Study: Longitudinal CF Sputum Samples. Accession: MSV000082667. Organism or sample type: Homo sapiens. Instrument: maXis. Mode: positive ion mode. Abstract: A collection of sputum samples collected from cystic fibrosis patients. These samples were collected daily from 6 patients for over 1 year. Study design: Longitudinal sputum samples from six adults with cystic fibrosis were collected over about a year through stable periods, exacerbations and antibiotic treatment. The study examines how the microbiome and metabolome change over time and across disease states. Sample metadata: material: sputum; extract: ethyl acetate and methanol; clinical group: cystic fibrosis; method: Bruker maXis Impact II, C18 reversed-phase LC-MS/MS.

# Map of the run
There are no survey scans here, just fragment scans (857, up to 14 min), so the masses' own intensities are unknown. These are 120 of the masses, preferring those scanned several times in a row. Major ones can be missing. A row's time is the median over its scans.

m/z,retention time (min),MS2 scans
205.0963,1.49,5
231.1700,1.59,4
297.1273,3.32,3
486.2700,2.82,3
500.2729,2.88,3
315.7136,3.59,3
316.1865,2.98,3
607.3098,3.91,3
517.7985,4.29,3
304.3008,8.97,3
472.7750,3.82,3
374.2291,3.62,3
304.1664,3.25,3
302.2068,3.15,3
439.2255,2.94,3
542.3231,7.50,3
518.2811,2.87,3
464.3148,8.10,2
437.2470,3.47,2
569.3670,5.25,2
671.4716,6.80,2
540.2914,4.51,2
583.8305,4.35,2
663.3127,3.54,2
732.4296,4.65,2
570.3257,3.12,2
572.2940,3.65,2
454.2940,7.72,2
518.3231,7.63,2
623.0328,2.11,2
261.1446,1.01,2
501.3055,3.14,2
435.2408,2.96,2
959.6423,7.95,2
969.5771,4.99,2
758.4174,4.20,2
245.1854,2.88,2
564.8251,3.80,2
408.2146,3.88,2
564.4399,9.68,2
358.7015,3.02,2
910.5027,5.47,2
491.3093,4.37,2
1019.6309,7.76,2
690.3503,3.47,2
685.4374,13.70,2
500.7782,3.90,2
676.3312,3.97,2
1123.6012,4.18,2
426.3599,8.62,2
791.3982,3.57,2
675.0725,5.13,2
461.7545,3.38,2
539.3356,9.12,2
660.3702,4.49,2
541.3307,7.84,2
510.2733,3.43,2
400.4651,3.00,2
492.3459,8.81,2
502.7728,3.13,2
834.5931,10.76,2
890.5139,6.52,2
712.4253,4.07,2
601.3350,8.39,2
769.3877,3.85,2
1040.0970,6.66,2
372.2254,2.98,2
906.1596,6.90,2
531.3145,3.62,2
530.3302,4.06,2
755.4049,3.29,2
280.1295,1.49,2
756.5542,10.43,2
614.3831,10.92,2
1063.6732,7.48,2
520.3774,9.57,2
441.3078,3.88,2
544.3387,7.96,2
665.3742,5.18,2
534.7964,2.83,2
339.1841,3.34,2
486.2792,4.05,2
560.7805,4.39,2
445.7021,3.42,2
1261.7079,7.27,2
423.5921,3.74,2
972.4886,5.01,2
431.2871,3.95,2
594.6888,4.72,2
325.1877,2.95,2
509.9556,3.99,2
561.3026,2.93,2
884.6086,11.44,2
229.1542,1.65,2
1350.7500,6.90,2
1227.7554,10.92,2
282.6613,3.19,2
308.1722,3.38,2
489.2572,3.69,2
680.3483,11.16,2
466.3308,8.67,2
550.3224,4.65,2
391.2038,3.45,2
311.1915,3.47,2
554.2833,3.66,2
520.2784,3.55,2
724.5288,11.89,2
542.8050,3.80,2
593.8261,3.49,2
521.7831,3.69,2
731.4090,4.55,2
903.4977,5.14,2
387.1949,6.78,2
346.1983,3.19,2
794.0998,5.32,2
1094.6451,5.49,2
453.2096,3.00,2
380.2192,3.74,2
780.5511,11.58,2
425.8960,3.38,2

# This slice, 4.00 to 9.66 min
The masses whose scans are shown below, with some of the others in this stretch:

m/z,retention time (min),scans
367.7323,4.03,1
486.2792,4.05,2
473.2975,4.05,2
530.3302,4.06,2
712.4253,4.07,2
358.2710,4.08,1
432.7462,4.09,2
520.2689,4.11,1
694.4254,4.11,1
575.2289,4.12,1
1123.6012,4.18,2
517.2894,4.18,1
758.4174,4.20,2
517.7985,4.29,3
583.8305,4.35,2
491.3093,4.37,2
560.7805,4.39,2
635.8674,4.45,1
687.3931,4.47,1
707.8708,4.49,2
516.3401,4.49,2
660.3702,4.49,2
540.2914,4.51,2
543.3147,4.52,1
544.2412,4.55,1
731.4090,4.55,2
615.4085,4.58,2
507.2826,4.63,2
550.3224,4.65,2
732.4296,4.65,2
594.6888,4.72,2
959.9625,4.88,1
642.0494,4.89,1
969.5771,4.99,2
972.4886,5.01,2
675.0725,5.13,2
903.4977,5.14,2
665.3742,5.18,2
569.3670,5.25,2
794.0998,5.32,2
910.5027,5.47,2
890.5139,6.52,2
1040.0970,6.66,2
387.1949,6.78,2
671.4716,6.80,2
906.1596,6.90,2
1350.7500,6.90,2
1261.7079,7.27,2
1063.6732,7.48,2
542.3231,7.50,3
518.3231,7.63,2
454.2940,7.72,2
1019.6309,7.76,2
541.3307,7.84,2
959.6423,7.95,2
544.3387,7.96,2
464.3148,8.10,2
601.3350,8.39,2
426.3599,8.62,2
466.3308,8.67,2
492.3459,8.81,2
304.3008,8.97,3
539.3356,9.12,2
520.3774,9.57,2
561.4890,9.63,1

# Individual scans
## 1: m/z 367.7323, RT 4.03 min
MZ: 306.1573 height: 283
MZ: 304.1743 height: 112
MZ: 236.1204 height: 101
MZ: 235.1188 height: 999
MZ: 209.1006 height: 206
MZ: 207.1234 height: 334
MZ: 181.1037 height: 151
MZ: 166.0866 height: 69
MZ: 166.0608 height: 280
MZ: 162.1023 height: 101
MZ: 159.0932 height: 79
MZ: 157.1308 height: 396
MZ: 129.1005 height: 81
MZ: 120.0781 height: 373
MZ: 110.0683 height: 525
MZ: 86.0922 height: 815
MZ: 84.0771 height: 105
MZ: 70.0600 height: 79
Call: Fragments with one fitting formula: 162.1023 C9H12N3+. No formula scored well. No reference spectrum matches.

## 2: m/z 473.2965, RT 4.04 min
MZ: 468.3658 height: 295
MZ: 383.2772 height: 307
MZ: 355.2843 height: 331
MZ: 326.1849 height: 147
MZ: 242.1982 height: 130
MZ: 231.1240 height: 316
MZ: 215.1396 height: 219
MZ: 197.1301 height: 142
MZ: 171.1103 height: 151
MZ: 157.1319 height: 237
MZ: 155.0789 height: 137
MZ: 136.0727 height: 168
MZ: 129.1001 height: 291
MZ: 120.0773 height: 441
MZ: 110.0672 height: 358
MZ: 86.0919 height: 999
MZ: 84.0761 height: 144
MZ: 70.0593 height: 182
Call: The ion is C22H41N4O7+. A better scan would help confirm this.

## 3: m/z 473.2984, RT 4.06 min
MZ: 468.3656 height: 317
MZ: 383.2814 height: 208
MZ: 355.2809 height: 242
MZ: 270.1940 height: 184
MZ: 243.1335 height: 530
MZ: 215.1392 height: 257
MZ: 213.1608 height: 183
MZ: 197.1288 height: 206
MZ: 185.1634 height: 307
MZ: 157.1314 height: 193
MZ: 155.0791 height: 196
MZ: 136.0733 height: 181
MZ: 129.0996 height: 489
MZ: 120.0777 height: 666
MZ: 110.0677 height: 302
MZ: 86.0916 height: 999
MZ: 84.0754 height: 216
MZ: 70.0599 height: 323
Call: The ion is C22H41N4O7+. A better scan would help confirm this.

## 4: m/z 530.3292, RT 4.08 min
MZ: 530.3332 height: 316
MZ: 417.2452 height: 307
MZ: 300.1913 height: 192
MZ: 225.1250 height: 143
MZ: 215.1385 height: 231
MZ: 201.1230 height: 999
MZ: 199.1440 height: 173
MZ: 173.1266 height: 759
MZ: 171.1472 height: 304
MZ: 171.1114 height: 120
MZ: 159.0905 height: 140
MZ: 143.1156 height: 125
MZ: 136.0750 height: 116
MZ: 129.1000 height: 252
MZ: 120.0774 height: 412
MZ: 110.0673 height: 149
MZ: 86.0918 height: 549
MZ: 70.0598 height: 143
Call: Likely formula C23H43N7O7 ([M+H]+, ion C23H44N7O7+). A better scan would help confirm this.
Annotated peaks:
- m/z 199.1440 C10H19N2O2+
- m/z 225.1250 C14H15N3+•
- m/z 300.1913 C14H26N3O4+
- m/z 417.2452 C17H33N6O6+
- m/z 530.3332 C23H44N7O7+ (precursor)

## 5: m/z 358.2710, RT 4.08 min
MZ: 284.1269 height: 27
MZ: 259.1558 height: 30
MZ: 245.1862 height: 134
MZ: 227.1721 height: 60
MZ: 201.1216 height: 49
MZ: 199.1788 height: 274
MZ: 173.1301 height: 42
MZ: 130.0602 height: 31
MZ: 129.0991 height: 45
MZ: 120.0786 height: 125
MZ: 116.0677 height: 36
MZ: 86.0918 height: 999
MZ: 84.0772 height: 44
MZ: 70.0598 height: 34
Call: Ion formula probably C18H36N3O4+. This spectrum alone may not be enough to confirm it. Much of the strong signal is not assigned to this ion.

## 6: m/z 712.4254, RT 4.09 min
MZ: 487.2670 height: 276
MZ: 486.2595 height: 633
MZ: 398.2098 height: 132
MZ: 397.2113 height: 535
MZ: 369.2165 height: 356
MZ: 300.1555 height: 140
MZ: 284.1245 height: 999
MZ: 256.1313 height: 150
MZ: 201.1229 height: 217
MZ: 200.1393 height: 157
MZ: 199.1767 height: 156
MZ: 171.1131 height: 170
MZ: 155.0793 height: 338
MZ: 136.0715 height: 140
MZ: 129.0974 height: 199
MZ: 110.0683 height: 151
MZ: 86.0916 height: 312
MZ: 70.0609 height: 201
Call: Likely formula C33H57N7O10 ([M+H]+, ion C33H58N7O10+). A better scan would help confirm this.
Annotated peaks:
- m/z 155.0793 C5H9N5O+•
- m/z 171.1131 C8H15N2O2+
- m/z 200.1393 C9H18N3O2+
- m/z 256.1313 C12H14N7+
- m/z 369.2165 C22H29N2O3+
- m/z 397.2113 C20H31NO7+•
- m/z 398.2098 C24H30O5+•

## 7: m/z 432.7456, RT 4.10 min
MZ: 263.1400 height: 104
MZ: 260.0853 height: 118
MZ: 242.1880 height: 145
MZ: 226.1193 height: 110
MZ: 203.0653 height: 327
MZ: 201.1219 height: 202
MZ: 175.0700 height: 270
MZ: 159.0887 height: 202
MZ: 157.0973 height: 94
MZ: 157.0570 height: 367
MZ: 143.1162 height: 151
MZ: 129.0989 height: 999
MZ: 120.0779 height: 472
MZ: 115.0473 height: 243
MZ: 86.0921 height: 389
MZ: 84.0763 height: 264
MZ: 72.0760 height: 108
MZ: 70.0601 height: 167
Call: Fragments with one fitting formula: 157.0973 C7H13N2O2+. No formula scored well. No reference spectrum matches.

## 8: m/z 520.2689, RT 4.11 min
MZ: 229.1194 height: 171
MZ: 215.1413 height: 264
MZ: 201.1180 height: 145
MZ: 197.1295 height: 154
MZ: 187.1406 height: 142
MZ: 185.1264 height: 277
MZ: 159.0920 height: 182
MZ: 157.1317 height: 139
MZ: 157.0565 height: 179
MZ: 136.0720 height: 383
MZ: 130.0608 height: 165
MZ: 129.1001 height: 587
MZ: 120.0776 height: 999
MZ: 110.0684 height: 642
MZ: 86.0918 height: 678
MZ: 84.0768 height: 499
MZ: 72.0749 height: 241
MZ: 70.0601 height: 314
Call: Fragments with one fitting formula: 159.0920 C10H11N2+. Possible markers: 159.0920 (tryptophan immonium). No formula scored well. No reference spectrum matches.

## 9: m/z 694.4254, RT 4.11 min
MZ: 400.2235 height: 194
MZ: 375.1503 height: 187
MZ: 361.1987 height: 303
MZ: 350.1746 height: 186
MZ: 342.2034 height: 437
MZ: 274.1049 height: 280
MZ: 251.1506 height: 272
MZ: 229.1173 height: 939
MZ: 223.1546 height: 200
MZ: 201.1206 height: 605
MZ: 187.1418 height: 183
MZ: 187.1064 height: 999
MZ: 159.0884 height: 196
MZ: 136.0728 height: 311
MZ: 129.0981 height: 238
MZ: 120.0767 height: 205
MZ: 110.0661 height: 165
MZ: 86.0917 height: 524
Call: Likely formula C32H55N9O8 ([M+H]+, ion C32H56N9O8+). A better scan would help confirm this.
Annotated peaks:
- m/z 159.0884 C5H11N4O2+
- m/z 251.1506 C12H19N4O2+
- m/z 274.1049 C11H12N7O2+
- m/z 400.2235 C22H30N3O4+

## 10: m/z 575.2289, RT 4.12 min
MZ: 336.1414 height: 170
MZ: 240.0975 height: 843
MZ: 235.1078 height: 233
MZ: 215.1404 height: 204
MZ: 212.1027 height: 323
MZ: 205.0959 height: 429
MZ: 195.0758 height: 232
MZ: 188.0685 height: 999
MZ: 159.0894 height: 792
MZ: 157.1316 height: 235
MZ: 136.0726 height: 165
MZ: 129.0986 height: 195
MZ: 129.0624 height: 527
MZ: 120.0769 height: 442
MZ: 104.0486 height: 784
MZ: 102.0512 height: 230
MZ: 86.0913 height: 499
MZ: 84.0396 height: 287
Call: Likely formula C26H34N6O7S ([M+H]+, ion C26H35N6O7S+).
Possible structures for C26H34N6O7S [M+H]+ (probability):
- CSCCC(NC(=O)C(CCC(N)=O)NC(=O)C1CCC(=O)N1)C(=O)NC(Cc1c[nH]c2ccccc12)C(=O)O (in silico) (0.16)
- other (0.84)
Annotated peaks:
- m/z 104.0486 C7H6N+
- m/z 195.0758 C9H11N2O3+
- m/z 205.0959 C9H11N5O+•
- m/z 212.1027 C9H14N3O3+
- m/z 235.1078 C12H15N2O3+
- m/z 240.0975 C10H14N3O4+
- m/z 336.1414 C21H22NOS+

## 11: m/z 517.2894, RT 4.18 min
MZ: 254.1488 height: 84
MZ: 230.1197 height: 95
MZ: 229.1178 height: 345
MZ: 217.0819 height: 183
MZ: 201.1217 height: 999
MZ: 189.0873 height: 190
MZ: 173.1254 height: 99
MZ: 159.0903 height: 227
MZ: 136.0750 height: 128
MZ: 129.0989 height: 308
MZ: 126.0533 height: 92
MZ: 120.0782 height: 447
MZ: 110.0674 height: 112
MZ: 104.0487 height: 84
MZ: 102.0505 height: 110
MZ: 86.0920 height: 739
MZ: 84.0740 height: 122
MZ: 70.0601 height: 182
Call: Fragments with one fitting formula: 104.0487 C7H6N+. No formula scored well. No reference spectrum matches.

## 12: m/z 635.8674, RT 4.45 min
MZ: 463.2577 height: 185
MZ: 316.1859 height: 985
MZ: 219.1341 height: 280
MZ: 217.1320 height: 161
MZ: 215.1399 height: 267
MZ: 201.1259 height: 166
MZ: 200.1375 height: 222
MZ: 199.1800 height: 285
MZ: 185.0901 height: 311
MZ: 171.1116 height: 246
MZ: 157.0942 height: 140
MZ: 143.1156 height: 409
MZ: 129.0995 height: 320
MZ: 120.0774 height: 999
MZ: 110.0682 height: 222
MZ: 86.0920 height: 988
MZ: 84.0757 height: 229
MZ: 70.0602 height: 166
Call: No formula scored well. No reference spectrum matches.

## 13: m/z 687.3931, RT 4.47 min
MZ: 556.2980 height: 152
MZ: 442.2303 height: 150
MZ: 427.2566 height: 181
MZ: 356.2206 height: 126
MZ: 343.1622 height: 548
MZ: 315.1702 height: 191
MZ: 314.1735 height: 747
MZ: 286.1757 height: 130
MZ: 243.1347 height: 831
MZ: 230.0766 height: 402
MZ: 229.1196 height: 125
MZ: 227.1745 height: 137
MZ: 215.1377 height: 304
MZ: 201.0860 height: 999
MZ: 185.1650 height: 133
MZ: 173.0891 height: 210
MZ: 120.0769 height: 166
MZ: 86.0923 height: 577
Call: Ion formula probably C31H55N6O11+.
Annotated peaks:
- m/z 185.1650 C10H21N2O+
- m/z 201.0860 C6H11N5O3+•
- m/z 229.1196 C11H13N6+
- m/z 230.0766 C8H12N3O5+
- m/z 286.1757 C13H24N3O4+
- m/z 315.1702 C18H23N2O3+
- m/z 343.1622 C14H23N4O6+
- m/z 427.2566 C20H35N4O6+
- m/z 556.2980 C25H42N5O9+

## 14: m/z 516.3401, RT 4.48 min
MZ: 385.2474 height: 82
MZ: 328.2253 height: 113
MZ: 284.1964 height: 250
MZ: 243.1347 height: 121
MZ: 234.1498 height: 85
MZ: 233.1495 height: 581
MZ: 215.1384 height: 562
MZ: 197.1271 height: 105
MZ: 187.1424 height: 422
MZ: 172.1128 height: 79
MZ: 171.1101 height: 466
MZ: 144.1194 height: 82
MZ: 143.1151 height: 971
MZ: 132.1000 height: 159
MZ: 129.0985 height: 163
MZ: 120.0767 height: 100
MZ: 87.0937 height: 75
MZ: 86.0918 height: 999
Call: Likely formula C24H45N5O7 ([M+H]+, ion C24H46N5O7+).

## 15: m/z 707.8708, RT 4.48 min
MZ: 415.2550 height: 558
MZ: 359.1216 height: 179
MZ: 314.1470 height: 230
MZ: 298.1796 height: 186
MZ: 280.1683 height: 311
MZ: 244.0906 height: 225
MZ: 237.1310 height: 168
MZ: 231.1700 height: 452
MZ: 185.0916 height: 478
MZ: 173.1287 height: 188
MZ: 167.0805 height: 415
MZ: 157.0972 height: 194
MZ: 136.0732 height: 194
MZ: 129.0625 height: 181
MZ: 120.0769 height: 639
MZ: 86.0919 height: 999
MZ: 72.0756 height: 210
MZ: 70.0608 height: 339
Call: Fragments with one fitting formula: 173.1287 C8H17N2O2+, 157.0972 C7H13N2O2+. No formula scored well. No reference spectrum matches.

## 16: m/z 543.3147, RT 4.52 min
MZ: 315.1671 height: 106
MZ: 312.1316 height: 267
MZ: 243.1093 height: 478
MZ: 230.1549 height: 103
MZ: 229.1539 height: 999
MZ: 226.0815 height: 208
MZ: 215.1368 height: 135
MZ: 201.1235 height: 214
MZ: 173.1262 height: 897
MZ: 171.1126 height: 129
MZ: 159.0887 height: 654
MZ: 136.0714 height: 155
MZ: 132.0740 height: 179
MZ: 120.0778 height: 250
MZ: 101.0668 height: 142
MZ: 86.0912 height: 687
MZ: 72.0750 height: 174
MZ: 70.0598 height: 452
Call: Likely formula C24H42N6O8 ([M+H]+, ion C24H43N6O8+).
Annotated peaks:
- m/z 171.1126 C8H15N2O2+
- m/z 226.0815 C9H12N3O4+
- m/z 229.1539 C11H21N2O3+
- m/z 243.1093 C9H15N4O4+
- m/z 315.1671 C13H23N4O5+

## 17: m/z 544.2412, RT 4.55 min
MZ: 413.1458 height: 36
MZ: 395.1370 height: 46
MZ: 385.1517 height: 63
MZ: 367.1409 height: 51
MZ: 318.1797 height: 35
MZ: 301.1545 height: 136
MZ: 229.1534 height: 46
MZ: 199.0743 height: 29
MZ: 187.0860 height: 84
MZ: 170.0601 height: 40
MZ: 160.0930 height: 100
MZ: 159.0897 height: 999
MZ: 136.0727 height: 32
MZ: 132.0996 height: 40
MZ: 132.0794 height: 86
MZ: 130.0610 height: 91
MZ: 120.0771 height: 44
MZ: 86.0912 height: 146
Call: Likely formula C26H33N5O8 ([M+H]+, ion C26H34N5O8+).
Annotated peaks:
- m/z 130.0610 C4H8N3O2+
- m/z 187.0860 C11H11N2O+
- m/z 301.1545 C17H21N2O3+
- m/z 367.1409 C19H19N4O4+
- m/z 385.1517 C19H21N4O5+

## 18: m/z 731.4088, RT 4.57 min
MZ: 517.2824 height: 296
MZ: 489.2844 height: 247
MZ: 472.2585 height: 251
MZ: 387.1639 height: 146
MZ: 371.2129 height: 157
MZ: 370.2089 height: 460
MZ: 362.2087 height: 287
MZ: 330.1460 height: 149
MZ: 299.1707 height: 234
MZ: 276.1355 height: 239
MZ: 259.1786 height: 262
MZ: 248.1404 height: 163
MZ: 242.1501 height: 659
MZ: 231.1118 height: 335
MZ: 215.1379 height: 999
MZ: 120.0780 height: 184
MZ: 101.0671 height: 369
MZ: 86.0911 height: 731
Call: Likely formula C35H54N8O9 ([M+H]+, ion C35H55N8O9+).
Annotated peaks:
- m/z 242.1501 C11H20N3O3+
- m/z 248.1404 C13H18N3O2+

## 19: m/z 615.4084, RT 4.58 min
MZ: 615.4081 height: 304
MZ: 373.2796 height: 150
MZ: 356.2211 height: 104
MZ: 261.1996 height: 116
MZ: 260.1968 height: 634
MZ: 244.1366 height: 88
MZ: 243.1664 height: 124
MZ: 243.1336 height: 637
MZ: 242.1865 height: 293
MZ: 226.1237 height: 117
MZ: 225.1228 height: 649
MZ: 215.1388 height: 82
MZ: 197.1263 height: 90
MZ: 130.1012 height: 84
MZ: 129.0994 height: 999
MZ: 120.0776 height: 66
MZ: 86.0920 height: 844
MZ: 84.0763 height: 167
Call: Likely formula C29H54N6O8 ([M+H]+, ion C29H55N6O8+).
Annotated peaks:
- m/z 225.1228 C11H17N2O3+
- m/z 242.1865 C12H24N3O2+
- m/z 243.1336 C11H19N2O4+
- m/z 260.1968 C12H26N3O3+
- m/z 356.2211 C19H32O6+•
- m/z 373.2796 C18H37N4O4+
- m/z 615.4081 C29H55N6O8+ (precursor)

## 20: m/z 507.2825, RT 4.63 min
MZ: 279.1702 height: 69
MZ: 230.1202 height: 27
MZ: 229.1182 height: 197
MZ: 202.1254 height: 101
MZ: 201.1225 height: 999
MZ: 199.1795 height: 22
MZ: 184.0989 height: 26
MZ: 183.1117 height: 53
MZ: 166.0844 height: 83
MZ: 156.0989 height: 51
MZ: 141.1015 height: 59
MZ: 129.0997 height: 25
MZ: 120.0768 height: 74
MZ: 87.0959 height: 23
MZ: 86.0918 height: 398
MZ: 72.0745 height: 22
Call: [M+H]+ of C25H38N4O7; a weak lead is CC(C)CC(NC(=O)C(NC(=O)C(N)CCC(=O)O)C(C)C)C(=O)NC(Cc1ccccc1)C(=O)O or something close to it.
Annotated peaks:
- m/z 141.1015 C7H13N2O+
- m/z 229.1182 C10H17N2O4+
- m/z 279.1702 C15H23N2O3+

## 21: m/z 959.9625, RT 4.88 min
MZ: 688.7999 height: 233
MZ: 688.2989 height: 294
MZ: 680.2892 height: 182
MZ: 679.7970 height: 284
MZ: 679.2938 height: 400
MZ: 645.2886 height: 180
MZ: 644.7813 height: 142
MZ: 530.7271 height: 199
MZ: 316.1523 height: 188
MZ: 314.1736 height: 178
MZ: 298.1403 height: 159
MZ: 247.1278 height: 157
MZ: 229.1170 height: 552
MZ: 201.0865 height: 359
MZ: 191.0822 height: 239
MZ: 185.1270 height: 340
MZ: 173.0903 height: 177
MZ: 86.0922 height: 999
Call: No formula scored well. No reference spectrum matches.

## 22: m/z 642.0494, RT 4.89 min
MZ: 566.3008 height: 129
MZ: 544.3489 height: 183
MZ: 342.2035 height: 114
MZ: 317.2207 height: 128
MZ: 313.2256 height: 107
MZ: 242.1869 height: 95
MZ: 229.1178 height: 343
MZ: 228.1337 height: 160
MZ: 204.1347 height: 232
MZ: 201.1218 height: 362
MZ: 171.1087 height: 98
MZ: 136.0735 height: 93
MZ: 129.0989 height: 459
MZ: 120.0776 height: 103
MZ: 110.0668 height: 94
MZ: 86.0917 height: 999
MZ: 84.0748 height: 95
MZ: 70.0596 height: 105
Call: No formula scored well. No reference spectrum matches.

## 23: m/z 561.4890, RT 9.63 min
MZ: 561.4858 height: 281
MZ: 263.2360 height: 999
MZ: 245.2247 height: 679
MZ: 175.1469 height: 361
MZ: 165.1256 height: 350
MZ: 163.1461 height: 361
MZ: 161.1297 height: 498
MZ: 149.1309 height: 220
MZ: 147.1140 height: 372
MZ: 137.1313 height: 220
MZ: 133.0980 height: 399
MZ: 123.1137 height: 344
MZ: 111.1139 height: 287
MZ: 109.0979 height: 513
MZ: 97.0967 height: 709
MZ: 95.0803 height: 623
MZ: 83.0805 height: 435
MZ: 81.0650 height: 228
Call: Ion formula probably C36H65O4+. This spectrum alone may not be enough to confirm it. Much of the strong signal is not assigned to this ion.

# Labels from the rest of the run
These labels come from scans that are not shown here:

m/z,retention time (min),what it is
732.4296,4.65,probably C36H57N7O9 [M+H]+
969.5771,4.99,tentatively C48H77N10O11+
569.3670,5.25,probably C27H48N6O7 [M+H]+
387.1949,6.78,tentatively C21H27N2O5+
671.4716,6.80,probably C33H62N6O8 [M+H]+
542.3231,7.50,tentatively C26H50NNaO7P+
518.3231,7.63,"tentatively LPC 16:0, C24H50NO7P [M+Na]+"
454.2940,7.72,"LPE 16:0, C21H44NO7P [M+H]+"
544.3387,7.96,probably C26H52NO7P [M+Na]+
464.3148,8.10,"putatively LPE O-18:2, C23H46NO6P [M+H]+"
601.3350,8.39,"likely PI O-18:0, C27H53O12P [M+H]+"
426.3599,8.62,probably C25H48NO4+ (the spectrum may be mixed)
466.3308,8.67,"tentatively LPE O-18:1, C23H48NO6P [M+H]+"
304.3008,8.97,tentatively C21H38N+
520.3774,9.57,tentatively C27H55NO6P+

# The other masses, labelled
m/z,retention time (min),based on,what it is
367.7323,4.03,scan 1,unlabelled
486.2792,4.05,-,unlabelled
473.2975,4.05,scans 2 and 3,probably C22H41N4O7+
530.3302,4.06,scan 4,probably C23H43N7O7 [M+H]+
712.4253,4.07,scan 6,probably C33H57N7O10 [M+H]+
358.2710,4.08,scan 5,tentatively C18H36N3O4+ (the spectrum may be mixed)
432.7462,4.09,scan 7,unlabelled
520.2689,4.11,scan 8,unlabelled
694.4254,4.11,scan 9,probably C32H55N9O8 [M+H]+
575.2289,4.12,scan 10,probably C26H34N6O7S [M+H]+
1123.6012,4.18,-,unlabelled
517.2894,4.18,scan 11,unlabelled
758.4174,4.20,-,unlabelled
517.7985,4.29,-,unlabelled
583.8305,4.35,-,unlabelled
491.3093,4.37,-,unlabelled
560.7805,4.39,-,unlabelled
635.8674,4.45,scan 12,unlabelled
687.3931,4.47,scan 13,tentatively C31H55N6O11+
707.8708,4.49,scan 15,unlabelled
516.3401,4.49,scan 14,probably C24H45N5O7 [M+H]+
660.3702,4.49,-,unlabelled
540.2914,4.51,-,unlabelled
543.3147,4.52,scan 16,probably C24H42N6O8 [M+H]+
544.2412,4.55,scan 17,probably C26H33N5O8 [M+H]+
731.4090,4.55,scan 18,probably C35H54N8O9 [M+H]+
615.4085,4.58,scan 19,probably C29H54N6O8 [M+H]+
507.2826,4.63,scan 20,"tentatively CC(C)CC(NC(=O)C(NC(=O)C(N)CCC(=O)O)C(C)C)C(=O)NC(Cc1ccccc1)C(=O)O or an isomer, C25H38N4O7 [M+H]+"
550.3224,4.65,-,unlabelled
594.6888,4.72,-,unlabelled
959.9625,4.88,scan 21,unlabelled
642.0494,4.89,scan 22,unlabelled
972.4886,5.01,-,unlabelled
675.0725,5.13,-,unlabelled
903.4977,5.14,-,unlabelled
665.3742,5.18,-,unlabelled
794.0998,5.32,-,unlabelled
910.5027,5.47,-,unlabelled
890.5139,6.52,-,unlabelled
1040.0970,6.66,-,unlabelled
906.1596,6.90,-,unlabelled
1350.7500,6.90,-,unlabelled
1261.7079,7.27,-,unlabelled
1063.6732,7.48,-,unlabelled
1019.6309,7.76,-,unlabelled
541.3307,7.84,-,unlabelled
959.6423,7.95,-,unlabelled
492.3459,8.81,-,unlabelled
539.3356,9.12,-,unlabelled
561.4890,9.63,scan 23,tentatively C36H65O4+ (the spectrum may be mixed)